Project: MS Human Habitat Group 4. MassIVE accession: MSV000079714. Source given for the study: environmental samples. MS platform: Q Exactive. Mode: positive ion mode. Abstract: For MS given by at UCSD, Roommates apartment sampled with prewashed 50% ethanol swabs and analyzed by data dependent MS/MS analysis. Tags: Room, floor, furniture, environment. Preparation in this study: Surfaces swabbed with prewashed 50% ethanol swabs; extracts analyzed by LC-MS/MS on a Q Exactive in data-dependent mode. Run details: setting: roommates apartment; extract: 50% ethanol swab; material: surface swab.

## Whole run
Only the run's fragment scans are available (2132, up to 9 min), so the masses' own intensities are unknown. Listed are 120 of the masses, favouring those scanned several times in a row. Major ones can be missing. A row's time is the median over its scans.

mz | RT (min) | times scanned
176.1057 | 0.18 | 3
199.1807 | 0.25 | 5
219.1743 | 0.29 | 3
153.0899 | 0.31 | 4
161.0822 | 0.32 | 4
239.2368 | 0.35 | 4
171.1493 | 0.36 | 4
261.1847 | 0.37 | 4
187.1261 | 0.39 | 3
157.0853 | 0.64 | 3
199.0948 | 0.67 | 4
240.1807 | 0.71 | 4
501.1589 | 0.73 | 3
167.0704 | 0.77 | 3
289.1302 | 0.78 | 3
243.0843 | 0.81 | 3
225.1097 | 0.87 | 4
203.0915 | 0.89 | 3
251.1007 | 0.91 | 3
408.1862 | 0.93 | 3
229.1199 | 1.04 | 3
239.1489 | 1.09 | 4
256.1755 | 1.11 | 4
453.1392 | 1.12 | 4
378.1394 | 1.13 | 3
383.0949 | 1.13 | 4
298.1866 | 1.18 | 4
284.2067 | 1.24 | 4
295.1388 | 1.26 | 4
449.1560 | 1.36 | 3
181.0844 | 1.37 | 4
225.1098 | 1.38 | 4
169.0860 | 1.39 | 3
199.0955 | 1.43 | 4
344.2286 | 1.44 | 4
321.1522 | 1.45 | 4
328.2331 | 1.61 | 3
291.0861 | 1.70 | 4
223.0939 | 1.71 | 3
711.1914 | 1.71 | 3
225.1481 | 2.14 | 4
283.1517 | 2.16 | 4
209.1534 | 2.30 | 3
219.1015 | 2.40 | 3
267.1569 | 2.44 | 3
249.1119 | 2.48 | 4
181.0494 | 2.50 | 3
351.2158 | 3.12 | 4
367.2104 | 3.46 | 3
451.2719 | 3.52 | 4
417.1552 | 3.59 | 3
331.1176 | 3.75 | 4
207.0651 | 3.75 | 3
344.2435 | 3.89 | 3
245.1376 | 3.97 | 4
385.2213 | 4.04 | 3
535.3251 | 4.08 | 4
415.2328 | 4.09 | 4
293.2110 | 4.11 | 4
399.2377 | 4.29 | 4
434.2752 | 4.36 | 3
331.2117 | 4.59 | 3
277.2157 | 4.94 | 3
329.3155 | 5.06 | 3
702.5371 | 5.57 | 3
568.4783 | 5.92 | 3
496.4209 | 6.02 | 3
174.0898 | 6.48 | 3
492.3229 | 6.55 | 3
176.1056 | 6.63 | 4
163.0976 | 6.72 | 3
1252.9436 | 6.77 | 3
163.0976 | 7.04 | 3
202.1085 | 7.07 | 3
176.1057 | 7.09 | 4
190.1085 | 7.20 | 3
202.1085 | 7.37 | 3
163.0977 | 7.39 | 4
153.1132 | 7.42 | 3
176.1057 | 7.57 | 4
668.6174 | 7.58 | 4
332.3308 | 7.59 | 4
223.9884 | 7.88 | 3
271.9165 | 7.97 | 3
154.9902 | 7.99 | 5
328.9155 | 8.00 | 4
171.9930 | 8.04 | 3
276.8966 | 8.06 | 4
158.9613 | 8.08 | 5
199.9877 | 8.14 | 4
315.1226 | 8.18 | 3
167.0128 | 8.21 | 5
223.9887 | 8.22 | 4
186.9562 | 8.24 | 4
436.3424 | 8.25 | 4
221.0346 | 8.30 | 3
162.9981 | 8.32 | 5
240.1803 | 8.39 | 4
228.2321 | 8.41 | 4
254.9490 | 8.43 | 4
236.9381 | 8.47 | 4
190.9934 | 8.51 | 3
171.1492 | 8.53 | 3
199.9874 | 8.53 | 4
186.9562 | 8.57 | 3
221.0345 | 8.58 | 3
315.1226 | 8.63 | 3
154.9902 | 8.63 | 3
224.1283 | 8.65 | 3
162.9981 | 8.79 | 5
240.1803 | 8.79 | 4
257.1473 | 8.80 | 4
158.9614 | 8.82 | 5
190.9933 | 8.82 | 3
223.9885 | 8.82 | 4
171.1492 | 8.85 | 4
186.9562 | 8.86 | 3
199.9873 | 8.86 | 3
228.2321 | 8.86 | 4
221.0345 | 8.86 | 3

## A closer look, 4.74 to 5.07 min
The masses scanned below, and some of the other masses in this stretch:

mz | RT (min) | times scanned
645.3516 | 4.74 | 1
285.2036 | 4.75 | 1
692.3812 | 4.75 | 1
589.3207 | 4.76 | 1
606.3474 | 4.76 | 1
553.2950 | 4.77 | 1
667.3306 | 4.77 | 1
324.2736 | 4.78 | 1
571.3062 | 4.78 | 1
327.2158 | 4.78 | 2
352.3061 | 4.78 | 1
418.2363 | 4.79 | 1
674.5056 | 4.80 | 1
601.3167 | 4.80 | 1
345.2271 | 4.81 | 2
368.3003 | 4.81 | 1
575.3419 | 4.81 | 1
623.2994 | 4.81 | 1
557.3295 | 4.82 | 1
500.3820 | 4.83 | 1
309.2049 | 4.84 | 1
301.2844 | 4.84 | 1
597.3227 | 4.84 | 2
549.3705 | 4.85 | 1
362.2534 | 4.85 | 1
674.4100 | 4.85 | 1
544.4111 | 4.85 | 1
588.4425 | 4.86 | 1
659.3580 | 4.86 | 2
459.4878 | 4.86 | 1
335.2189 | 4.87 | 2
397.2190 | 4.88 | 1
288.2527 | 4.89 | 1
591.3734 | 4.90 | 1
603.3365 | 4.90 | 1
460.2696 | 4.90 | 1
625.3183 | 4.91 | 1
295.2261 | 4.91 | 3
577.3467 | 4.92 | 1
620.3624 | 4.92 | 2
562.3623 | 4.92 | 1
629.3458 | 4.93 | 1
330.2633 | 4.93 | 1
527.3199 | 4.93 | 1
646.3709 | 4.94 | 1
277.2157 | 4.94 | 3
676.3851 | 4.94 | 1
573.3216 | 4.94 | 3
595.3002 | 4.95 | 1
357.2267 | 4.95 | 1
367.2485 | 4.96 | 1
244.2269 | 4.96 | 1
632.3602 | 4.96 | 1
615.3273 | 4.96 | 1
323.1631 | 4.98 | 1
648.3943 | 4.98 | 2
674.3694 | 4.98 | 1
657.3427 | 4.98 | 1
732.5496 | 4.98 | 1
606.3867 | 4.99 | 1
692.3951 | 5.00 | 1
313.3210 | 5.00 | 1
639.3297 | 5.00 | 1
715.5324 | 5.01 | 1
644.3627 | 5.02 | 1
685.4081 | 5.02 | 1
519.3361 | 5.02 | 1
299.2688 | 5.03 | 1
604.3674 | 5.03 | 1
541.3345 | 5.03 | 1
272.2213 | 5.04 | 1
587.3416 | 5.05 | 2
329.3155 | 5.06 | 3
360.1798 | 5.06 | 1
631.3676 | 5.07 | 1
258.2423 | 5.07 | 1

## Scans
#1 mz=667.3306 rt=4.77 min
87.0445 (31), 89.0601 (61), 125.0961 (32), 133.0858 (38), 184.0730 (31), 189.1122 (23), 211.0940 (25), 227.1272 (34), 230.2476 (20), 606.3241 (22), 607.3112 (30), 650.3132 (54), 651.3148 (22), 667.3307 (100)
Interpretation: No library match. Formula: undetermined. Precursor loses C2H4O2 to 607.3112. Low-mass fragments fit 89.0601 C4H9O2+, 87.0445 C4H7O2+. Possible markers: 89.0601 (polyethylene glycol unit).

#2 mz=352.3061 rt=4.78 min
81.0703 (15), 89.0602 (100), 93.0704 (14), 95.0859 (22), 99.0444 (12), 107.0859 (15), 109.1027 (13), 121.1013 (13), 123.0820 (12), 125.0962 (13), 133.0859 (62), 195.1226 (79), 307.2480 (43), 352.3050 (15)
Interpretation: Tentative composition C18H42NO5+.
Fragment ions:
  81.0703 = C6H9+
  93.0704 = C7H9+
  95.0859 = C7H11+
  99.0444 = C5H7O2+
  107.0859 = C8H11+
  121.1013 = C9H13+
  195.1226 = C8H19O5+
  307.2480 = C16H35O5+ (C2H7N lost)
  352.3050 = C18H42NO5+ precursor
Possible structures for C18H38O5 [M+NH4]+ (probability):
  2-[2-[2-(2-decoxyethoxy)ethoxy]ethoxy]ethanol, CCCCCCCCCCOCCOCCOCCOCCO, p=18%
  none of these, p=82%

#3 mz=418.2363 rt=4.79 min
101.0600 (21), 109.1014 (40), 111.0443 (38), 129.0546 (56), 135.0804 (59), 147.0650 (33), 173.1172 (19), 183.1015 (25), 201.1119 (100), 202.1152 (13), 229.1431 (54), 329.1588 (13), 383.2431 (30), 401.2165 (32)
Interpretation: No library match. Formula candidates: C19H36N3O5S+, score 0.11. Low-mass fragments fit 135.0804 C9H11O+, 129.0546 C6H9O3+, 111.0443 C6H7O2+, 109.1014 C8H13+, 101.0600 C5H9O2+.

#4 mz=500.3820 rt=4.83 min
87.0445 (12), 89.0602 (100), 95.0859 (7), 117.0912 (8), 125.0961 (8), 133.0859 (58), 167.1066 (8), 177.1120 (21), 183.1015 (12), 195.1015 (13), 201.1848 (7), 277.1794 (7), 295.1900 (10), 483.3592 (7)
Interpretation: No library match. Formula: undetermined. Low-mass fragments fit 117.0912 C6H13O2+, 95.0859 C7H11+, 89.0602 C4H9O2+, 87.0445 C4H7O2+. Possible markers: 89.0602 (polyethylene glycol unit).

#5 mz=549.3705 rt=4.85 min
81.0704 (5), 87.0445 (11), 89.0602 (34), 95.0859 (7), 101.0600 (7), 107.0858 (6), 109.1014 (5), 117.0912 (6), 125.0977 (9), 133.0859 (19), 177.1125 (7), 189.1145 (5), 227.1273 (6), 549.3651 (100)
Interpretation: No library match. Formula: undetermined. Low-mass fragments fit 117.0912 C6H13O2+, 109.1014 C8H13+, 107.0858 C8H11+, 101.0600 C5H9O2+, 95.0859 C7H11+, 89.0602 C4H9O2+, 87.0445 C4H7O2+, 81.0704 C6H9+. Possible markers: 89.0602 (polyethylene glycol unit).

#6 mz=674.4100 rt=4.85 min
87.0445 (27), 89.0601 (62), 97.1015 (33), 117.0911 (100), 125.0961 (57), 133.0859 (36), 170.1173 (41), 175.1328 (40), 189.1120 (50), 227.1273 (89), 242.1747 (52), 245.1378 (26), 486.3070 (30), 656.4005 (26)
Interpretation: Tentative composition C34H60NO12+.
Fragment ions:
  87.0445 = C4H7O2+
  89.0601 = C4H9O2+
  97.1015 = C7H13+
  117.0911 = C6H13O2+
  170.1173 = C9H16NO2+
  175.1328 = C9H19O3+
  189.1120 = C9H17O4+
  227.1273 = C12H19O4+
  242.1747 = C13H24NO3+
  245.1378 = C12H21O5+
  486.3070 = C25H44NO8+
  656.4005 = C34H58NO11+ (H2O lost)

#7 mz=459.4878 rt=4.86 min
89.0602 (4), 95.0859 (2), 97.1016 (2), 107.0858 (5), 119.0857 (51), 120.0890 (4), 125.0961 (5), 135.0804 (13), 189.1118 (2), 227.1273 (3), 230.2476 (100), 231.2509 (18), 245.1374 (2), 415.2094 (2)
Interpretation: Tentative composition C28H63N2O2+.
Fragment ions:
  107.0858 = C8H11+
  230.2476 = C14H32NO+

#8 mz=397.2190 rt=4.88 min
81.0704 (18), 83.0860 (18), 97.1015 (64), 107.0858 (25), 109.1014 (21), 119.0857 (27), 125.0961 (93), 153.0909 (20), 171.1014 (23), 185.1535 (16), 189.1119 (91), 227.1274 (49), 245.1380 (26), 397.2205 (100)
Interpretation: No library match. Formula candidates: C19H34NaO7+, score 0.23. Low-mass fragments fit 119.0857 C9H11+, 109.1014 C8H13+, 107.0858 C8H11+, 97.1015 C7H13+, 83.0860 C6H11+, 81.0704 C6H9+.

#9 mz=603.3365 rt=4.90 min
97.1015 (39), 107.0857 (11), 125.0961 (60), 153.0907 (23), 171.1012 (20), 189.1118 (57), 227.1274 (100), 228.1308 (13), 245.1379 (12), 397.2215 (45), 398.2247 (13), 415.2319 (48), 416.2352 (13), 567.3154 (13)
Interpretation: Tentative composition C30H51O12+.
Fragment ions:
  97.1015 = C7H13+
  107.0857 = C8H11+
  153.0907 = C9H13O2+
  171.1012 = C9H15O3+
  189.1118 = C9H17O4+
  227.1274 = C12H19O4+
  245.1379 = C12H21O5+
  397.2215 = C21H33O7+
  415.2319 = C21H35O8+
  567.3154 = C30H47O10+ (2 H2O lost)

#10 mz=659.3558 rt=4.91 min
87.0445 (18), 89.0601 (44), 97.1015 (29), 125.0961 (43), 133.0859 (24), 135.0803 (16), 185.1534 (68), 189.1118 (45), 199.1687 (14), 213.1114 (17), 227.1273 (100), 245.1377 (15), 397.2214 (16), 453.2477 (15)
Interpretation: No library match. Formula candidates: C40H51O8+, score 0.15. Low-mass fragments fit 97.1015 C7H13+, 89.0601 C4H9O2+, 87.0445 C4H7O2+. Possible markers: 89.0601 (polyethylene glycol unit).

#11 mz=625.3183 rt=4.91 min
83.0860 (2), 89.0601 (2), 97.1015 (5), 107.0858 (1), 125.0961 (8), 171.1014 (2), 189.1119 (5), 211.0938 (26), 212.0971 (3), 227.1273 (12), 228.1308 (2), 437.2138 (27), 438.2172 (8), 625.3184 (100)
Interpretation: Tentative composition C30H50NaO12+.
Fragment ions:
  83.0860 = C6H11+
  89.0601 = C4H9O2+
  97.1015 = C7H13+
  107.0858 = C8H11+
  171.1014 = C9H15O3+
  189.1119 = C9H17O4+
  211.0938 = C9H16NaO4+
  227.1273 = C12H19O4+
  437.2138 = C21H34NaO8+
  625.3184 = C30H50NaO12+ precursor

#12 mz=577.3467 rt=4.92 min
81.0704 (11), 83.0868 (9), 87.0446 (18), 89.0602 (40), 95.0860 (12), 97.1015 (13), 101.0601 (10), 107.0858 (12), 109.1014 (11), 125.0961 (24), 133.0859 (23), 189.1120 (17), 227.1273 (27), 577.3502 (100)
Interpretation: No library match. Formula candidates: C31H49N2O8+, score 0.11. Low-mass fragments fit 109.1014 C8H13+, 107.0858 C8H11+, 101.0601 C5H9O2+, 97.1015 C7H13+, 95.0860 C7H11+, 89.0602 C4H9O2+, 87.0446 C4H7O2+, 81.0704 C6H9+. Possible markers: 89.0602 (polyethylene glycol unit).

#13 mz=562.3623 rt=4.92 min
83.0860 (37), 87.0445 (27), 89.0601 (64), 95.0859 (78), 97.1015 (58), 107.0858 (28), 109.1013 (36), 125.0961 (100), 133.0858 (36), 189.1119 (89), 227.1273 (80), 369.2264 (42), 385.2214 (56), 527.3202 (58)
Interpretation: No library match. Formula: undetermined. Low-mass fragments fit 109.1013 C8H13+, 107.0858 C8H11+, 97.1015 C7H13+, 95.0859 C7H11+, 89.0601 C4H9O2+, 87.0445 C4H7O2+, 83.0860 C6H11+. Possible markers: 89.0601 (polyethylene glycol unit).

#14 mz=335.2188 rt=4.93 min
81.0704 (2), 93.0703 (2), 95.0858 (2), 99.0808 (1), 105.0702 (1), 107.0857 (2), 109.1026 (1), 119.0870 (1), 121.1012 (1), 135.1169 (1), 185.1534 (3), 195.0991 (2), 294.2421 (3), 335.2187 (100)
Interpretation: The ion is C18H32NaO4+.
Fragment ions:
  81.0704 = C6H9+
  93.0703 = C7H9+
  95.0858 = C7H11+
  99.0808 = C6H11O+
  105.0702 = C8H9+
  107.0857 = C8H11+
  121.1012 = C9H13+
  135.1169 = C10H15+
  185.1534 = C11H21O2+
  195.0991 = C9H16NaO3+
  335.2187 = C18H32NaO4+ precursor

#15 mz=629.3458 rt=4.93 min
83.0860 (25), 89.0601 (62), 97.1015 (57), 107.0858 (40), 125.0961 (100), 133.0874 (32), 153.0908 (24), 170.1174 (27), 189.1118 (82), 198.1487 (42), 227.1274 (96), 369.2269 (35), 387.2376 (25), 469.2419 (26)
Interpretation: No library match. Formula: undetermined. Low-mass fragments fit 107.0858 C8H11+, 97.1015 C7H13+, 89.0601 C4H9O2+, 83.0860 C6H11+. Possible markers: 89.0601 (polyethylene glycol unit).

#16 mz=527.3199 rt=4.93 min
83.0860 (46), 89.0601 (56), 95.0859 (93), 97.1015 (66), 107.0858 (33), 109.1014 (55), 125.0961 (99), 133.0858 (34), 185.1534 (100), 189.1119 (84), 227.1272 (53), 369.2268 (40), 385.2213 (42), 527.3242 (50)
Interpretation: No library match. Formula candidates: C28H47O9+, score 0.80. If right, neutral C28H46O9, [M+H]+. If C28H47O9+: peaks explained: 385.2213 C20H33O7+, 369.2268 C20H33O6+, 227.1272 C12H19O4+, 189.1119 C9H17O4+, 185.1534 C11H21O2+, 109.1014 C8H13+, 107.0858 C8H11+, 97.1015 C7H13+, 95.0859 C7H11+, 89.0601 C4H9O2+, 83.0860 C6H11+.

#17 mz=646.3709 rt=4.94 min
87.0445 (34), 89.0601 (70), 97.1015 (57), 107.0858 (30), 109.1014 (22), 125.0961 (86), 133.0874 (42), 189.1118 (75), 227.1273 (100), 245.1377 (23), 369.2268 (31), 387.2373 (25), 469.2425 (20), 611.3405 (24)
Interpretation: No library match. Formula: undetermined. Low-mass fragments fit 109.1014 C8H13+, 107.0858 C8H11+, 97.1015 C7H13+, 89.0601 C4H9O2+, 87.0445 C4H7O2+. Possible markers: 89.0601 (polyethylene glycol unit).

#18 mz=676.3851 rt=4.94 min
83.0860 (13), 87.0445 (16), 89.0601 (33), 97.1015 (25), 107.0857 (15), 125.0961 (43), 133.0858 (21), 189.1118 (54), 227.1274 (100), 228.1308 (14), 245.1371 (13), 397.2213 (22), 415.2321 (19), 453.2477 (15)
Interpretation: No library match. Formula: undetermined. Low-mass fragments fit 107.0857 C8H11+, 97.1015 C7H13+, 89.0601 C4H9O2+, 87.0445 C4H7O2+, 83.0860 C6H11+. Possible markers: 89.0601 (polyethylene glycol unit).

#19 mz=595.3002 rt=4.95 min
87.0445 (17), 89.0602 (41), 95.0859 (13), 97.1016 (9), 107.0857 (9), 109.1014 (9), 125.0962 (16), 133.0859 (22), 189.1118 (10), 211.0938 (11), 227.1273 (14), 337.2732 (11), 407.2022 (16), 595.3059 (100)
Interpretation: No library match. Formula: undetermined. Low-mass fragments fit 109.1014 C8H13+, 107.0857 C8H11+, 97.1016 C7H13+, 95.0859 C7H11+, 89.0602 C4H9O2+, 87.0445 C4H7O2+. Possible markers: 89.0602 (polyethylene glycol unit).

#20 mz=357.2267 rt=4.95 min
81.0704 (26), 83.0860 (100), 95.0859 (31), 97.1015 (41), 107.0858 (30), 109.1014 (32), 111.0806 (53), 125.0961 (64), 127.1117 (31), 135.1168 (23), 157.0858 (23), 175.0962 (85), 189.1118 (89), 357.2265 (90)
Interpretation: Tentative composition C19H33O6+. This spectrum alone may not be enough to confirm it.
Fragment ions:
  81.0704 = C6H9+
  83.0860 = C6H11+
  95.0859 = C7H11+
  97.1015 = C7H13+
  107.0858 = C8H11+
  109.1014 = C8H13+
  111.0806 = C7H11O+
  127.1117 = C8H15O+
  135.1168 = C10H15+
  157.0858 = C8H13O3+
  175.0962 = C8H15O4+
  189.1118 = C9H17O4+
  357.2265 = C19H33O6+ precursor

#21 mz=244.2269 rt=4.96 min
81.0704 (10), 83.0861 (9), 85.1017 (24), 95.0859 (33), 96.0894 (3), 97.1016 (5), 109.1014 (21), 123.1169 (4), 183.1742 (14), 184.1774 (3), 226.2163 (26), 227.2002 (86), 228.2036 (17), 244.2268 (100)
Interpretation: [M+H]+ of C14H29NO2; a weak lead is N-(3-hydroxypropyl)undecanamide, CCCCCCCCCCC(=O)NCCCO or something close to it. Class: Organonitrogen compounds.
Fragment ions:
  81.0704 = C6H9+
  83.0861 = C6H11+
  85.1017 = C6H13+
  95.0859 = C7H11+
  97.1016 = C7H13+
  109.1014 = C8H13+
  123.1169 = C9H15+
  183.1742 = C12H23O+ (C2H7NO lost)
  226.2163 = C14H28NO+ (H2O lost)
  227.2002 = C14H27O2+ (NH3 lost)
  244.2268 = C14H30NO2+ precursor

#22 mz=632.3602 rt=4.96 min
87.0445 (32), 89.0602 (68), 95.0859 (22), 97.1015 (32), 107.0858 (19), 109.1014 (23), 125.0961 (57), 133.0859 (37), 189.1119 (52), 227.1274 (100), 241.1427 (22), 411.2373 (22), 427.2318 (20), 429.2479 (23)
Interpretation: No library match. Formula candidates: C35H54NO7S+, score 0.54. If right, neutral C35H53NO7S, [M+H]+. If C35H54NO7S+: assigned ions: 429.2479 C26H37O3S+, 427.2318 C26H35O3S+, 241.1427 C13H21O4+, 227.1274 C12H19O4+, 189.1119 C9H17O4+, 109.1014 C8H13+, 107.0858 C8H11+, 97.1015 C7H13+, 95.0859 C7H11+, 87.0445 C4H7O2+.

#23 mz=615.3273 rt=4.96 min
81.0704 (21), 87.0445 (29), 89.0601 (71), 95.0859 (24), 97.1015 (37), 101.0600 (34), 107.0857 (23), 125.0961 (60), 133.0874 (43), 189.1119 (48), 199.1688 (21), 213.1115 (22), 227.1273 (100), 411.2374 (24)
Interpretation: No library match. Formula candidates: C33H47N2O9+, score 0.12. Low-mass fragments fit 107.0857 C8H11+, 101.0600 C5H9O2+, 97.1015 C7H13+, 95.0859 C7H11+, 89.0601 C4H9O2+, 87.0445 C4H7O2+, 81.0704 C6H9+. Possible markers: 89.0601 (polyethylene glycol unit).

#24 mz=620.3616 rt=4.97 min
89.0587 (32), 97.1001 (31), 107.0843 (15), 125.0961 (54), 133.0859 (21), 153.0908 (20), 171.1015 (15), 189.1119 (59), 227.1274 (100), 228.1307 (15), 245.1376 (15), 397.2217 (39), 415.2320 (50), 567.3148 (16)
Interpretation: Tentative composition C30H54NO12+.
Fragment ions:
  153.0908 = C9H13O2+
  171.1015 = C9H15O3+
  189.1119 = C9H17O4+
  227.1274 = C12H19O4+
  245.1376 = C12H21O5+
  397.2217 = C21H33O7+
  415.2320 = C21H35O8+
  567.3148 = C30H47O10+ (2 H2O + NH3 lost)

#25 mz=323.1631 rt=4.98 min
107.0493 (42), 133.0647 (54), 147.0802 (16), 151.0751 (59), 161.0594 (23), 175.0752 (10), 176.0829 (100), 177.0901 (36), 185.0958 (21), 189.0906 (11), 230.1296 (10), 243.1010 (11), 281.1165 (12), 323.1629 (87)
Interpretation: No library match. Formula candidates: C21H23O3+, score 0.74. If C21H23O3+: assigned ions: 281.1165 C18H17O3+, 243.1010 C15H15O3+, 189.0906 C12H13O2+, 185.0958 C13H13O+, 175.0752 C11H11O2+, 161.0594 C10H9O2+, 151.0751 C9H11O2+, 147.0802 C10H11O+, 133.0647 C9H9O+, 107.0493 C7H7O+. Precursor loses C3H6 to 281.1165.

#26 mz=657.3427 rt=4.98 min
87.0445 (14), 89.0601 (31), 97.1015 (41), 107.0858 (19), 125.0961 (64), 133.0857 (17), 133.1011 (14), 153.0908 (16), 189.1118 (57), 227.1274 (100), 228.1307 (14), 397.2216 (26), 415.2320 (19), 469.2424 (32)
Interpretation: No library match. Formula: undetermined. Low-mass fragments fit 107.0858 C8H11+, 97.1015 C7H13+, 89.0601 C4H9O2+, 87.0445 C4H7O2+. Possible markers: 89.0601 (polyethylene glycol unit).

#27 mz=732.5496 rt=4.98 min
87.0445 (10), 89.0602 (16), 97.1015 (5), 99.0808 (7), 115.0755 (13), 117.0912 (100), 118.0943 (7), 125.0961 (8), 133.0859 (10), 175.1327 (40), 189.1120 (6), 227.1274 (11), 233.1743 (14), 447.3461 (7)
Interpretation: Tentatively PPG (12), CC(O)COC(C)COC(C)COC(C)COC(C)COC(C)COC(C)COC(C)COC(C)COC(C)COC(C)COC(C)CO (C36H74O13, [M+NH4]+). Class: Organooxygen compounds.
Fragment ions:
  87.0445 = C4H7O2+
  89.0602 = C4H9O2+
  97.1015 = C7H13+
  99.0808 = C6H11O+
  115.0755 = C6H11O2+
  117.0912 = C6H13O2+
  175.1327 = C9H19O3+
  189.1120 = C9H17O4+
  227.1274 = C12H19O4+
  233.1743 = C12H25O4+
Possible structures for C36H74O13 [M+NH4]+ (probability):
  PPG (12), CC(O)COC(C)COC(C)COC(C)COC(C)COC(C)COC(C)COC(C)COC(C)COC(C)COC(C)COC(C)CO, p=70%
  OCCCOCCCOCCCOCCCOCCCOCCCOCCCOCCCOCCCOCCCOCCCOCCCO, p=5%
  none of these, p=25%

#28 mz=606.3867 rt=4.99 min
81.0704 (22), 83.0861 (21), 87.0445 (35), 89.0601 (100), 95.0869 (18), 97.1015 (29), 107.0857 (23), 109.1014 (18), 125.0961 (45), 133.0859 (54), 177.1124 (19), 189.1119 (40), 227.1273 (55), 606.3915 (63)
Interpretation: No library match. Formula: undetermined. Low-mass fragments fit 109.1014 C8H13+, 107.0857 C8H11+, 97.1015 C7H13+, 89.0601 C4H9O2+, 87.0445 C4H7O2+, 83.0861 C6H11+, 81.0704 C6H9+. Possible markers: 89.0601 (polyethylene glycol unit).

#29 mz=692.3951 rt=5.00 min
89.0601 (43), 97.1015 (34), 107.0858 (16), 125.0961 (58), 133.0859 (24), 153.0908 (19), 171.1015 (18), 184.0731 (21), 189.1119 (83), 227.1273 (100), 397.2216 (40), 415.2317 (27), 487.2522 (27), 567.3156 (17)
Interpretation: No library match. Formula: undetermined. Low-mass fragments fit 107.0858 C8H11+, 97.1015 C7H13+, 89.0601 C4H9O2+. Possible markers: 89.0601 (polyethylene glycol unit).

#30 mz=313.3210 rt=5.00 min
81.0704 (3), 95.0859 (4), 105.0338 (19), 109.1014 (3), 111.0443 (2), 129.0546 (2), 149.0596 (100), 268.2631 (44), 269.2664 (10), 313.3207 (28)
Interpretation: Tentative composition C19H41N2O+. Some main peaks are unassigned, so the spectrum may be mixed.

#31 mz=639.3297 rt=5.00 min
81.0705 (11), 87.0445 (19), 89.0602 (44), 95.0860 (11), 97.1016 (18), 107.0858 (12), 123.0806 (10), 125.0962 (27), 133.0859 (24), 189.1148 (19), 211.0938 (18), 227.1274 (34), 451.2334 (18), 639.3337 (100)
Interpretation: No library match. Formula: undetermined. Low-mass fragments fit 123.0806 C8H11O+, 107.0858 C8H11+, 97.1016 C7H13+, 95.0860 C7H11+, 89.0602 C4H9O2+, 87.0445 C4H7O2+, 81.0705 C6H9+. Possible markers: 89.0602 (polyethylene glycol unit).

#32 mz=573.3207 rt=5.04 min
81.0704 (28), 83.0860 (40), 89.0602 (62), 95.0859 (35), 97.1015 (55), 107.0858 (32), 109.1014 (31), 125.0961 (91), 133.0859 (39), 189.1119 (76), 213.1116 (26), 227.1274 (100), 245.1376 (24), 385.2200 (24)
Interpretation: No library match. Formula: undetermined. Low-mass fragments fit 109.1014 C8H13+, 107.0858 C8H11+, 97.1015 C7H13+, 95.0859 C7H11+, 89.0602 C4H9O2+, 83.0860 C6H11+, 81.0704 C6H9+. Possible markers: 89.0602 (polyethylene glycol unit).

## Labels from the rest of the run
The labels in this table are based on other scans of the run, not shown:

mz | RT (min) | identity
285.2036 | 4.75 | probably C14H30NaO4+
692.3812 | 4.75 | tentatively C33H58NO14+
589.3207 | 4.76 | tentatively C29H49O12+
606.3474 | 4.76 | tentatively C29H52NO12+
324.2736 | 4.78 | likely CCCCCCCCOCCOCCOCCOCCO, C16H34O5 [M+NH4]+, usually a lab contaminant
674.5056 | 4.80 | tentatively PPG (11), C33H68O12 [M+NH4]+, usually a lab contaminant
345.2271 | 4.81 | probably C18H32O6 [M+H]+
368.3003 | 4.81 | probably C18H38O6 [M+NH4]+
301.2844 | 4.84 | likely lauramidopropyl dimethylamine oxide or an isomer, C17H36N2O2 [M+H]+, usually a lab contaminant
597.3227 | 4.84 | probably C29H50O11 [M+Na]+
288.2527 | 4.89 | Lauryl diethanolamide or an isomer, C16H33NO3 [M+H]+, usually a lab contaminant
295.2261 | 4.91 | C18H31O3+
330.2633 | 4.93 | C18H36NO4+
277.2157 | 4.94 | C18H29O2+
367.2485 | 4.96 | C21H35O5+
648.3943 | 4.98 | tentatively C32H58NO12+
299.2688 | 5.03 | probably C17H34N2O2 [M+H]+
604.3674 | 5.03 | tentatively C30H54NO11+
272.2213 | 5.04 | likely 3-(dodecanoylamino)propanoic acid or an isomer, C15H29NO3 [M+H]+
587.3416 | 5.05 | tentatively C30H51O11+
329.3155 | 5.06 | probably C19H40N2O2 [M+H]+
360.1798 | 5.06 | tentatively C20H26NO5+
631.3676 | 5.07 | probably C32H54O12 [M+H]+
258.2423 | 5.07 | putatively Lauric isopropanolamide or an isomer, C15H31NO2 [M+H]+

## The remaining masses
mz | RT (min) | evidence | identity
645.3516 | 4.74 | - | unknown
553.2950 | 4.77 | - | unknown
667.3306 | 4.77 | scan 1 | unknown
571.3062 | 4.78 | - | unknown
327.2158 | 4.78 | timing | probably [M+H-H2O]+ of the molecule that gives 345.2271 (C18H32O6)
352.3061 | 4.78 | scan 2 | tentatively C18H42NO5+
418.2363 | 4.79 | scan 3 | unknown
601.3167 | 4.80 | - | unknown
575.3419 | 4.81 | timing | probably [M+H]+ of the molecule that gives 597.3227 (C29H50O11)
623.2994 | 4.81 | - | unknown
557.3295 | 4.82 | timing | probably [M+H-H2O]+ of the molecule that gives 597.3227 (C29H50O11)
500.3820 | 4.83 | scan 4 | unknown
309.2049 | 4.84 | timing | probably [M+H-2H2O]+ of the molecule that gives 345.2271 (C18H32O6)
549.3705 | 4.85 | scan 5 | unknown
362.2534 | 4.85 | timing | probably [M+NH4]+ of the molecule that gives 345.2271 (C18H32O6)
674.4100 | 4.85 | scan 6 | tentatively C34H60NO12+
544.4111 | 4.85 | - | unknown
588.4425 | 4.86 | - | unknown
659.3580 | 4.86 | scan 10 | unknown
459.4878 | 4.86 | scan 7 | tentatively C28H63N2O2+
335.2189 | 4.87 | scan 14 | C18H32NaO4+
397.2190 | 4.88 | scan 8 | unknown
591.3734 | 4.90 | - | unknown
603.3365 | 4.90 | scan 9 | tentatively C30H51O12+
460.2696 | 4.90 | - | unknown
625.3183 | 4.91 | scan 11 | tentatively C30H50NaO12+
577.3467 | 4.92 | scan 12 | unknown
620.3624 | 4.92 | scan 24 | tentatively C30H54NO12+
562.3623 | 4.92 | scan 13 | unknown
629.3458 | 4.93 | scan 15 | unknown
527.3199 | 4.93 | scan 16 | unknown
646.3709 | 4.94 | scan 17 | unknown
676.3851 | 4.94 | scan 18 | unknown
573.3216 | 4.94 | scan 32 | unknown
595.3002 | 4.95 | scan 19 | unknown
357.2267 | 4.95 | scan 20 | tentatively C19H33O6+
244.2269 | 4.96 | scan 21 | tentatively N-(3-hydroxypropyl)undecanamide or an isomer, C14H29NO2 [M+H]+
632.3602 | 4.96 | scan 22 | unknown
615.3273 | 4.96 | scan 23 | unknown
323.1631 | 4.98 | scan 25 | unknown
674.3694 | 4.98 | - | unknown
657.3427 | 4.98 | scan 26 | unknown
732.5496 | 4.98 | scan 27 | tentatively PPG (12), C36H74O13 [M+NH4]+, usually a lab contaminant
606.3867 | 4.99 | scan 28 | unknown
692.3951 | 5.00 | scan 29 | unknown
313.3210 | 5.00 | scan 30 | tentatively C19H41N2O+ (the spectrum may be mixed)
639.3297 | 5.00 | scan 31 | unknown
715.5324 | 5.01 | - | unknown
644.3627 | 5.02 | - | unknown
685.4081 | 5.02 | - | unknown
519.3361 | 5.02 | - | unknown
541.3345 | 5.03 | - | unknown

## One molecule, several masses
- At 4.81 min, 4 masses probably come from one molecule, C18H32O6: 345.2271 [M+H]+, 362.2534 [M+NH4]+, 327.2158 [M+H-H2O]+ and 309.2049 [M+H-2H2O]+.
- At 4.84 min, 3 masses probably come from one molecule, C29H50O11: 597.3227 [M+Na]+, 575.3419 [M+H]+ and 557.3295 [M+H-H2O]+.